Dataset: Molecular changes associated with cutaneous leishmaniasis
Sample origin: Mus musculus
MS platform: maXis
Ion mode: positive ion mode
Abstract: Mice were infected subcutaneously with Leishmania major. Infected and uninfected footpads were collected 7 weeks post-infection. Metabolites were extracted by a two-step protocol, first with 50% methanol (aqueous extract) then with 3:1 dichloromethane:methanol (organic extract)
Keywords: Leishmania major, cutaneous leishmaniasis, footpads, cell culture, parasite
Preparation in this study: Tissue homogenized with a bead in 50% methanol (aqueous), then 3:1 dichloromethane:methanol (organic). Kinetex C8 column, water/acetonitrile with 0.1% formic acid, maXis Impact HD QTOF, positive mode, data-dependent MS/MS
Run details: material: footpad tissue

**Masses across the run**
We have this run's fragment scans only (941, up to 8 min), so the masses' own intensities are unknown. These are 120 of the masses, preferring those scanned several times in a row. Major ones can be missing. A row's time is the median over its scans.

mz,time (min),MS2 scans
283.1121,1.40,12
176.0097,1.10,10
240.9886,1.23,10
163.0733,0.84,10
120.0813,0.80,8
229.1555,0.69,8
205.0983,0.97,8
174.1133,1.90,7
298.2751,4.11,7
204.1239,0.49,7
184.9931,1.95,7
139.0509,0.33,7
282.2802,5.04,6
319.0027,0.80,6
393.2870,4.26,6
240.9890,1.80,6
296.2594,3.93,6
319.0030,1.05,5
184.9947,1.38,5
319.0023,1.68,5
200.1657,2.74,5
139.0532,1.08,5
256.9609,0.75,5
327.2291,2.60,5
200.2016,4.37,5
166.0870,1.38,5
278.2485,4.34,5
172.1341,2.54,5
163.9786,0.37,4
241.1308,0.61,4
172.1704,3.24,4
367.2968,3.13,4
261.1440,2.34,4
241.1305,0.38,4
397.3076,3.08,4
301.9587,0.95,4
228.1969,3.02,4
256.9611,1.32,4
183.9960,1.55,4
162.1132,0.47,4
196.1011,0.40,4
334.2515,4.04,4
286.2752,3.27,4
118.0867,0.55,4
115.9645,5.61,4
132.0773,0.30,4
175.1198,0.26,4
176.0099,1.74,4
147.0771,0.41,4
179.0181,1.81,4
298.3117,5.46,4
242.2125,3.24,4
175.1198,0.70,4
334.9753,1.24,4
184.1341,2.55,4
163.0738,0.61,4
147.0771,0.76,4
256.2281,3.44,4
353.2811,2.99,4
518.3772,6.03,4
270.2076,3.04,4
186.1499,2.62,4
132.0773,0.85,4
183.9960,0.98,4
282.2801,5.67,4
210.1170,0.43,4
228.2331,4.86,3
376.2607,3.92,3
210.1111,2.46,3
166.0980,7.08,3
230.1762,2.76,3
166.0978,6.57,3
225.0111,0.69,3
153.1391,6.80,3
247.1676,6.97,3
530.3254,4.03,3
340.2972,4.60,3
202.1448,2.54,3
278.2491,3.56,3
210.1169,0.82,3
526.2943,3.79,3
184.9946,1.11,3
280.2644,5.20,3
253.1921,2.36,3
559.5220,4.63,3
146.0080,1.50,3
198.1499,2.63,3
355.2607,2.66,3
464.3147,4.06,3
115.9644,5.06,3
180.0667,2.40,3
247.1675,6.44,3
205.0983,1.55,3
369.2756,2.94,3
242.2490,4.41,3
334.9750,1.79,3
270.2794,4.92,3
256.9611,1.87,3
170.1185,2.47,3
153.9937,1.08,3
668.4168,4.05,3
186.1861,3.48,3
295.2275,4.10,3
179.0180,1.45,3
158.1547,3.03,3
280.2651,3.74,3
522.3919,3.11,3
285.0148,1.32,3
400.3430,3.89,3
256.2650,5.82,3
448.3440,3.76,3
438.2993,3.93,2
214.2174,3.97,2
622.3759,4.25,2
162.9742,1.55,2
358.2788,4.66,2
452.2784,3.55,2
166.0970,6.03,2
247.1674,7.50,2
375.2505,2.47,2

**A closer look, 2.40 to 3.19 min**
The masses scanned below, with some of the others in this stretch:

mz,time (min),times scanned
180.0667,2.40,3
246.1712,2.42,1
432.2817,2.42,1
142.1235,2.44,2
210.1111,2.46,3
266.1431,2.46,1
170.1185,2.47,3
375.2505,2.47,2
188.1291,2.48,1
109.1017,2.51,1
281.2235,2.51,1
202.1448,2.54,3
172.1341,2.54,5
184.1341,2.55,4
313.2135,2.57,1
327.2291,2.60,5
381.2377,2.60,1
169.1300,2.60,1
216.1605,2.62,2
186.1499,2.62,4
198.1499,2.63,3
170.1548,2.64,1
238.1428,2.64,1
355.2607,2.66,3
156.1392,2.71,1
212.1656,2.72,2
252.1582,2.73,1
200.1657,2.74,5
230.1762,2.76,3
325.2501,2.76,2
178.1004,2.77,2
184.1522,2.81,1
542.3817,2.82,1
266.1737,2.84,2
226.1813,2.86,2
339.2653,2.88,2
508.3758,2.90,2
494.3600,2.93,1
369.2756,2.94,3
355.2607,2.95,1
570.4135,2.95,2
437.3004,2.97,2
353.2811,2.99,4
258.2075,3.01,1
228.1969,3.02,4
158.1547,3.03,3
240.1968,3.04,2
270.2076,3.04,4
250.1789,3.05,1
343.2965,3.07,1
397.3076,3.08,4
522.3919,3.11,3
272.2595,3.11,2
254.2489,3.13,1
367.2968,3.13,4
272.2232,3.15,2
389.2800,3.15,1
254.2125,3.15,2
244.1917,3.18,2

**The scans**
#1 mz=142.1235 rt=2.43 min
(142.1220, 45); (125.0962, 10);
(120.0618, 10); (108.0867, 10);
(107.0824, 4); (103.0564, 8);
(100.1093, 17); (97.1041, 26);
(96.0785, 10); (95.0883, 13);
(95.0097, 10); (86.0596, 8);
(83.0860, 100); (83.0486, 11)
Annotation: Neutral losses: NH3 to 125.0962. The ion is C8H16NO+. This scan alone may not settle the call.

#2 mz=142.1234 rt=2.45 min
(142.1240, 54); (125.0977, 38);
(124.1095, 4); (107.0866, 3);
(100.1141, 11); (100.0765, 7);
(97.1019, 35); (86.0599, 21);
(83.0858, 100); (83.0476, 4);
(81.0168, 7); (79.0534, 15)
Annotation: The ion is C8H16NO+.

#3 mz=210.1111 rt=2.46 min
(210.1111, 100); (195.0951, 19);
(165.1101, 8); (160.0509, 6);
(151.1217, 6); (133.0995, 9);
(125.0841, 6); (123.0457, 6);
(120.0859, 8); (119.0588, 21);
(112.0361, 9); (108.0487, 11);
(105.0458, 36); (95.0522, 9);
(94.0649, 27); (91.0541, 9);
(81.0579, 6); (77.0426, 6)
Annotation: The ion is C9H17NNaO3+. This ion alone may not settle the call.

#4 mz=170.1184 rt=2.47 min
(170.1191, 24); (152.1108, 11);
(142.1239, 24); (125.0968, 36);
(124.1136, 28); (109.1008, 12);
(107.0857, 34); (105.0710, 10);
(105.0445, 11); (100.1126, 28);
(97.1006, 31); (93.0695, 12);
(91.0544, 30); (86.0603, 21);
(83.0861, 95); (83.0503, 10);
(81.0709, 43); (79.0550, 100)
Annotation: The ion is C9H16NO2+.

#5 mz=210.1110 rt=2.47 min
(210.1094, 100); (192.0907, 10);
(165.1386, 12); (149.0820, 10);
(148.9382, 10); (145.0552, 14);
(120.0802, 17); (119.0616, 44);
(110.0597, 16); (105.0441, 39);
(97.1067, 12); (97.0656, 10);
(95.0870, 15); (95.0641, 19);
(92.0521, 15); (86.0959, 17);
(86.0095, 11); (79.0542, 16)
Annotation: The ion is C9H17NNaO3+. This ion alone may not settle the call.

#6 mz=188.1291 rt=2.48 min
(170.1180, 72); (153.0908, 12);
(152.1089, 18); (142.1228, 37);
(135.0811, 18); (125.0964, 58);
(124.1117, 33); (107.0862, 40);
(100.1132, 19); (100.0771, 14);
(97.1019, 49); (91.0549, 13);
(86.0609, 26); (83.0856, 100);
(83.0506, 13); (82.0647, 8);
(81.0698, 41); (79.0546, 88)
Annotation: Likely formula C9H17NO3 ([M+H]+, ion C9H18NO3+). Class: Fatty Acyls.
Structure candidates for C9H17NO3 [M+H]+, most likely first: 9-amino-9-oxononanoic acid, NC(=O)CCCCCCCC(=O)O, p=0.20 | not listed, p=0.80

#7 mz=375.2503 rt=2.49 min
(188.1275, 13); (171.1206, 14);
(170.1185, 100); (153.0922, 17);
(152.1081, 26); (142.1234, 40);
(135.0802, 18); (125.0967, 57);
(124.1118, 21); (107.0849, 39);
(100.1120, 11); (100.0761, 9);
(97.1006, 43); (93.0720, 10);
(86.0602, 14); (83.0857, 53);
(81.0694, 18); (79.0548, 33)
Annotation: Appears at about the same time as scan 6, and together they fit one molecule, C9H17NO3, as [M+H]+ there and [2M+H]+ here. So this ion is probably C18H35N2O6+.

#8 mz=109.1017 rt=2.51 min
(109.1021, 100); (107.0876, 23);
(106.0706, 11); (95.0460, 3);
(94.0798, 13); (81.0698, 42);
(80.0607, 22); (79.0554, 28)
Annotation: Fragments: 81.0698 C6H9+, 79.0554 C6H7+. The ion is C8H13+. Class: Unsaturated hydrocarbons.

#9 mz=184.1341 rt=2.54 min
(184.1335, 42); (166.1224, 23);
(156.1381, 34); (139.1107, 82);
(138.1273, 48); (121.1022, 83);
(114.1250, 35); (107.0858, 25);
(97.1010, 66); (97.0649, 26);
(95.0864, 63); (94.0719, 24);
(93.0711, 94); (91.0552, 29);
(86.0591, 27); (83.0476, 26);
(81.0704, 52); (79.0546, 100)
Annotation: Assigned ions: 93.0711 C7H9+, 79.0546 C6H7+. The ion is C10H18NO2+.

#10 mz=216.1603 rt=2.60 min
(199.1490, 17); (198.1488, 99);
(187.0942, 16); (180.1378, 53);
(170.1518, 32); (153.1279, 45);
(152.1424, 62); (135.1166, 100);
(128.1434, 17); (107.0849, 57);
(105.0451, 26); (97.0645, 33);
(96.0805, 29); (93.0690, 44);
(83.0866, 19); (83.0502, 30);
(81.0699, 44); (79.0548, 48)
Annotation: Likely formula C11H21NO3 ([M+H]+, ion C11H22NO3+).
Structure candidates for C11H21NO3 [M+H]+, most likely first: 11-amino-11-oxoundecanoic acid, NC(=O)CCCCCCCCCC(=O)O (in silico), p=0.19 | 11-amino-2-oxoundecanoic acid, NCCCCCCCCCC(=O)C(=O)O, p=0.03 | not listed, p=0.78

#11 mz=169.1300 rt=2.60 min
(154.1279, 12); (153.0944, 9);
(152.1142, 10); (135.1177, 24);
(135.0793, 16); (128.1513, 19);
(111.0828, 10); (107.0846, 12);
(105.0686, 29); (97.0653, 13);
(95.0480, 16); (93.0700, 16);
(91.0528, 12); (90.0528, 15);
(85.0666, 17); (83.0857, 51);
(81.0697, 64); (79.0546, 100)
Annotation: Formula: undetermined. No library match.

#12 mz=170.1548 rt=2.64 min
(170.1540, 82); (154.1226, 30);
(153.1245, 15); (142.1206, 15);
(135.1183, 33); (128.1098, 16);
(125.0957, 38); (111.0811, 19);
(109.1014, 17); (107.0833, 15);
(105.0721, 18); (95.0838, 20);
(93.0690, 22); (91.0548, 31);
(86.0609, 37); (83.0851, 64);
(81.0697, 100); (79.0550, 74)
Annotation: Neutral losses: H2O + NH3 to 135.1183, C2H7N to 125.0957, C3H9N to 111.0811. Likely formula C10H19NO ([M+H]+, ion C10H20NO+).

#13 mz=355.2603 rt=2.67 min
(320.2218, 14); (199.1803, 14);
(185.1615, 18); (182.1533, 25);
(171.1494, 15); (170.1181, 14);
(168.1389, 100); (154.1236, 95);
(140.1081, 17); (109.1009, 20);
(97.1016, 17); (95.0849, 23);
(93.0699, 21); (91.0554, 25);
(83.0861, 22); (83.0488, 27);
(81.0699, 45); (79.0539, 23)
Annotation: Fragments: 168.1389 C10H18NO+, 154.1236 C9H16NO+, 83.0488 C5H7O+, 81.0699 C6H9+. The ion is C19H35N2O4+.

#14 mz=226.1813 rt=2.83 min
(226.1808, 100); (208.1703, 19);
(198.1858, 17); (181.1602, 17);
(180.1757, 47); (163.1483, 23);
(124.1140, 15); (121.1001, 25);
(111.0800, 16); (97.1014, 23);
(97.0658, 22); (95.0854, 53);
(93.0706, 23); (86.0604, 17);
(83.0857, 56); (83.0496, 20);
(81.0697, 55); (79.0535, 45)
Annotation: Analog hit: Brassylic acid | O=C(O)CCCCCCCCCCCC(=O)O | [M+H-H2O]+ | delta -0.9840 | +HN -O. (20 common, 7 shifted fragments) Ion formula C13H24NO2+. The formula is firmer than the structure.

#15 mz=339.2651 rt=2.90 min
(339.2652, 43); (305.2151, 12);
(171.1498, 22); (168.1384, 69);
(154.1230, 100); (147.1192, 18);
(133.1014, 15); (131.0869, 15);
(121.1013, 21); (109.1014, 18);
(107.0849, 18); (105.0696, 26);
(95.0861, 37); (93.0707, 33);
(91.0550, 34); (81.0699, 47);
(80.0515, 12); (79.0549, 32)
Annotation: Fragments: 168.1384 C10H18NO+, 154.1230 C9H16NO+, 95.0861 C7H11+, 81.0699 C6H9+. Ion formula probably C19H35N2O3+.

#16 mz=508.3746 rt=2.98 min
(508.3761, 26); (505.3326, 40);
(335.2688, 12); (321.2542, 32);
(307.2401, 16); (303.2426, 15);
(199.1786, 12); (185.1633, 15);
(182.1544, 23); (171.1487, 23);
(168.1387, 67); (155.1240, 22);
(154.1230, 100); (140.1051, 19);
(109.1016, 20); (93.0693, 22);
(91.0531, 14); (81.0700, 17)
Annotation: Formula: undetermined. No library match.

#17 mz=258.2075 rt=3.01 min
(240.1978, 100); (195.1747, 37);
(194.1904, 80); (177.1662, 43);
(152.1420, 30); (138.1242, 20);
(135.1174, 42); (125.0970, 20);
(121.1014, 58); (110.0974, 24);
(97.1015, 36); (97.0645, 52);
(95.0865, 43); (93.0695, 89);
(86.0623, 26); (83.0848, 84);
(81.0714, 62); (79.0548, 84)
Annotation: Likely formula C14H27NO3 ([M+H]+, ion C14H28NO3+).
Structure candidates for C14H27NO3 [M+H]+, most likely first: 14-amino-14-oxotetradecanoic acid, NC(=O)CCCCCCCCCCCCC(=O)O (in silico), p=0.15 | not listed, p=0.85

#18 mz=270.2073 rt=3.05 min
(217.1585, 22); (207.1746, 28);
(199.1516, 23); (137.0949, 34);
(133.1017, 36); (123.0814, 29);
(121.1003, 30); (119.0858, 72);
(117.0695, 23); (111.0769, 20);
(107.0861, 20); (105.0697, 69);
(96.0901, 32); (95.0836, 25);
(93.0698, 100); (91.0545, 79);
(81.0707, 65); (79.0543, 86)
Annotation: Fragment formulas: 119.0858 C9H11+, 105.0697 C8H9+, 93.0698 C7H9+, 91.0545 C7H7+, 81.0707 C6H9+, 79.0543 C6H7+. The ion is C15H28NO3+.

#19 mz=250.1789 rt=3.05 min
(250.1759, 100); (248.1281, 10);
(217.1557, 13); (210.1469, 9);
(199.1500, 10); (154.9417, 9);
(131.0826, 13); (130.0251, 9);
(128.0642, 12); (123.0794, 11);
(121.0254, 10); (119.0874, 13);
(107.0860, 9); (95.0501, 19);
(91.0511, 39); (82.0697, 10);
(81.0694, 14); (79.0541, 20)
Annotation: The ion is C13H25NNaO2+. This ion alone may not settle the call.

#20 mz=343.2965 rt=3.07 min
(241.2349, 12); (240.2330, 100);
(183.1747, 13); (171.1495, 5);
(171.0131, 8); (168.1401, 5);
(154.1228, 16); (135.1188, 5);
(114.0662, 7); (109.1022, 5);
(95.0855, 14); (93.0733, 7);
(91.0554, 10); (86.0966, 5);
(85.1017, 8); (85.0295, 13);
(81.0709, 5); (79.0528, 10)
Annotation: The ion is C19H39N2O3+.

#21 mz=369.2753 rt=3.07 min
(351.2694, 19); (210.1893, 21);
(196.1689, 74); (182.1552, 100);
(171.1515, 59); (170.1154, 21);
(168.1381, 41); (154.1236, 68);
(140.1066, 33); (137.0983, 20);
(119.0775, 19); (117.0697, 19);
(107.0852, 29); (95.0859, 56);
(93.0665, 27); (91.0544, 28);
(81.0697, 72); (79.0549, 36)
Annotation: Ion formula probably C20H37N2O4+. This scan alone may not settle the call.
Structure candidates for C20H36N2O4 [M+H]+, most likely first: NCC1(CC(=O)OCCOC(=O)CC2(CN)CCCCC2)CCCCC1, p=0.24 | not listed, p=0.76

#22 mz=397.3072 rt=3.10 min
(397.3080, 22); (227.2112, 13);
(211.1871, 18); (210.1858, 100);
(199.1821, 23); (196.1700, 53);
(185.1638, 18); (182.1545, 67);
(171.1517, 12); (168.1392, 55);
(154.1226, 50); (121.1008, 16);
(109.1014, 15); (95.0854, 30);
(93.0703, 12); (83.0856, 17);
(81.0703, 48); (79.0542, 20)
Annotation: Fragment formulas: 210.1858 C13H24NO+, 196.1700 C12H22NO+, 182.1545 C11H20NO+, 168.1392 C10H18NO+. The ion is C22H41N2O4+.

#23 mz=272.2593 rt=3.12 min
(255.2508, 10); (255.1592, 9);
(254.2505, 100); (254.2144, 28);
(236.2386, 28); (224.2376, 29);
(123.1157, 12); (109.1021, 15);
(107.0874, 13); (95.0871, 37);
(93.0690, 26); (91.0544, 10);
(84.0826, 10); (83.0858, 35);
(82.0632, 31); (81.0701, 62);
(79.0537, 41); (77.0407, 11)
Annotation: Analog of SPB 17:1;O2; mass difference -14.0157, -CH2. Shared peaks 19, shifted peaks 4. Ion C16H34NO2+, neutral C16H33NO2. The scaffold is a hypothesis.

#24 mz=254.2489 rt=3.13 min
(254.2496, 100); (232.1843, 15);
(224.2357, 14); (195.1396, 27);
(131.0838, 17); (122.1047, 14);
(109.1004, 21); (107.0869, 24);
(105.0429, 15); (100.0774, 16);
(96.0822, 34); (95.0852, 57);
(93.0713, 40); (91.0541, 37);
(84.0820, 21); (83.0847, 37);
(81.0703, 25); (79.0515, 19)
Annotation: Ion formula probably C16H32NO+.

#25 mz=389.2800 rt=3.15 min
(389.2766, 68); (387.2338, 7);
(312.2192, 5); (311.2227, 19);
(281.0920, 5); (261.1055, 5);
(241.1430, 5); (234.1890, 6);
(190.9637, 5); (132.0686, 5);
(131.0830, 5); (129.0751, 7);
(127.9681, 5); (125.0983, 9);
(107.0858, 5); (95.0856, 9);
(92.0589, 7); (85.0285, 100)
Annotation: Tentative formulas, best first: C23H37N2O3+ 0.22. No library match.

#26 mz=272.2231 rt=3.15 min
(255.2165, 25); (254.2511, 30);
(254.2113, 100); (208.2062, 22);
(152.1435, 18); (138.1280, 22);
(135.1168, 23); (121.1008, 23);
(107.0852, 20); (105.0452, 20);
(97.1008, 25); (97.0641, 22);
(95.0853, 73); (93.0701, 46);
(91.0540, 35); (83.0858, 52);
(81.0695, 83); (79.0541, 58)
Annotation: Assigned ions: 254.2113 C15H28NO2+, 95.0853 C7H11+, 93.0701 C7H9+, 83.0858 C6H11+, 81.0695 C6H9+, 79.0541 C6H7+. Likely formula C15H29NO3 ([M+H]+, ion C15H30NO3+). Class: Fatty Acyls.
Structure candidates for C15H29NO3 [M+H]+, most likely first: 15-amino-15-oxopentadecanoic acid, NC(=O)CCCCCCCCCCCCCC(=O)O (in silico), p=0.13 | not listed, p=0.87

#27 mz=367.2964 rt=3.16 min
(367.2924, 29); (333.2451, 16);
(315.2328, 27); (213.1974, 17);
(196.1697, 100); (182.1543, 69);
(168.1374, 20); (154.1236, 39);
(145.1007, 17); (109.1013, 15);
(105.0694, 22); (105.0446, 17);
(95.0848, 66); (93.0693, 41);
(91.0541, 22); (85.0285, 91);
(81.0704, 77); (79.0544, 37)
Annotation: Assigned ions: 196.1697 C12H22NO+, 85.0285 C4H5O2+, 81.0704 C6H9+. Best formula C21H38N2O3 as [M+H]+; not identified further.

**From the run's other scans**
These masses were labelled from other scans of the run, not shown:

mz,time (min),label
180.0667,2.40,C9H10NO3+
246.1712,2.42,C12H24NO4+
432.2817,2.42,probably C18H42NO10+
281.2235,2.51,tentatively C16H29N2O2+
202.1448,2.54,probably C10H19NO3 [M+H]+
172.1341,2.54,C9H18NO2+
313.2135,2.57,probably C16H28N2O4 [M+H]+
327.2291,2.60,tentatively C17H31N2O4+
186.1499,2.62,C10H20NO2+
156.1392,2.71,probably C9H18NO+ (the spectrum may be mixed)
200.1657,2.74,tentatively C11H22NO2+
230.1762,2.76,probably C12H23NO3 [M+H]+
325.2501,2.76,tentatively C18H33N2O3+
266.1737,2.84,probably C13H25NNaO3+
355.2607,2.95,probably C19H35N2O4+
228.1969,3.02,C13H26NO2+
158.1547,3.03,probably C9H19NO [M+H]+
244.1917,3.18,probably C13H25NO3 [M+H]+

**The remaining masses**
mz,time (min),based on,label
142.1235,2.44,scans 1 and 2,probably C8H16NO+
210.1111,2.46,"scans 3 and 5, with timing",probably [M+Na]+ of the molecule that gives 188.1291 (C9H17NO3)
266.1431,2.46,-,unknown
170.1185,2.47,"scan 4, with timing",probably [M+H-H2O]+ of the molecule that gives 188.1291 (C9H17NO3)
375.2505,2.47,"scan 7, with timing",probably [2M+H]+ of the molecule that gives 188.1291 (C9H17NO3)
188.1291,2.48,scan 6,probably C9H17NO3 [M+H]+
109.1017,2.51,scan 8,C8H13+
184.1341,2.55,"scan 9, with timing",probably [M+H-H2O]+ of the molecule that gives 202.1448 (C10H19NO3)
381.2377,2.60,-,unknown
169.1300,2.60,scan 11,unknown
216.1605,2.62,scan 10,probably C11H21NO3 [M+H]+
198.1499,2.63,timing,probably [M+H-H2O]+ of the molecule that gives 216.1605 (C11H21NO3)
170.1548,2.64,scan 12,probably C10H19NO [M+H]+
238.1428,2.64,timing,probably [M+Na]+ of the molecule that gives 216.1605 (C11H21NO3)
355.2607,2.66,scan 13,C19H35N2O4+
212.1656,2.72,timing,probably [M+H-H2O]+ of the molecule that gives 230.1762 (C12H23NO3)
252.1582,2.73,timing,probably [M+Na]+ of the molecule that gives 230.1762 (C12H23NO3)
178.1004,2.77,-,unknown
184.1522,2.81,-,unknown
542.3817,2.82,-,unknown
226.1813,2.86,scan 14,C13H24NO2+
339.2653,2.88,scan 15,tentatively C19H35N2O3+
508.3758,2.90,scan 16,unknown
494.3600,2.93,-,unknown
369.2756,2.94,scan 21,tentatively C20H37N2O4+
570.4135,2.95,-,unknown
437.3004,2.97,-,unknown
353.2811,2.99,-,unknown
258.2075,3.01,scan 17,probably C14H27NO3 [M+H]+
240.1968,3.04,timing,probably [M+H-H2O]+ of the molecule that gives 258.2075 (C14H27NO3)
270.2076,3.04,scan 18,C15H28NO3+
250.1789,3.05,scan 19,probably C13H25NNaO2+
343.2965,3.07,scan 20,C19H39N2O3+
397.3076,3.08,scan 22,C22H41N2O4+
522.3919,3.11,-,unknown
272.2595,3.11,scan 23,C16H34NO2+
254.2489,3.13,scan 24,tentatively C16H32NO+
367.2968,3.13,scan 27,probably C21H38N2O3 [M+H]+
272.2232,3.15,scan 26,probably C15H29NO3 [M+H]+
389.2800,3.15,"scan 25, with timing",probably [M+Na]+ of the molecule that gives 367.2968 (C21H38N2O3)
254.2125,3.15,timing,probably [M+H-H2O]+ of the molecule that gives 272.2232 (C15H29NO3)

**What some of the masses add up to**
- At 2.48 min, 4 masses probably come from one molecule, C9H17NO3: 188.1291 [M+H]+, 210.1111 [M+Na]+, 170.1185 [M+H-H2O]+ and 375.2505 [2M+H]+.
- At 2.54 min, 2 masses probably come from one molecule, C10H19NO3: 202.1448 [M+H]+ and 184.1341 [M+H-H2O]+.
- At 2.62 min, 3 masses probably come from one molecule, C11H21NO3: 216.1605 [M+H]+, 238.1428 [M+Na]+ and 198.1499 [M+H-H2O]+.
- At 2.76 min, 3 masses probably come from one molecule, C12H23NO3: 230.1762 [M+H]+, 252.1582 [M+Na]+ and 212.1656 [M+H-H2O]+.
- At 3.01 min, 2 masses probably come from one molecule, C14H27NO3: 258.2075 [M+H]+ and 240.1968 [M+H-H2O]+.
- At 3.13 min, 2 masses probably come from one molecule, C21H38N2O3: 367.2968 [M+H]+ and 389.2800 [M+Na]+.
- At 3.15 min, 2 masses probably come from one molecule, C15H29NO3: 272.2232 [M+H]+ and 254.2125 [M+H-H2O]+.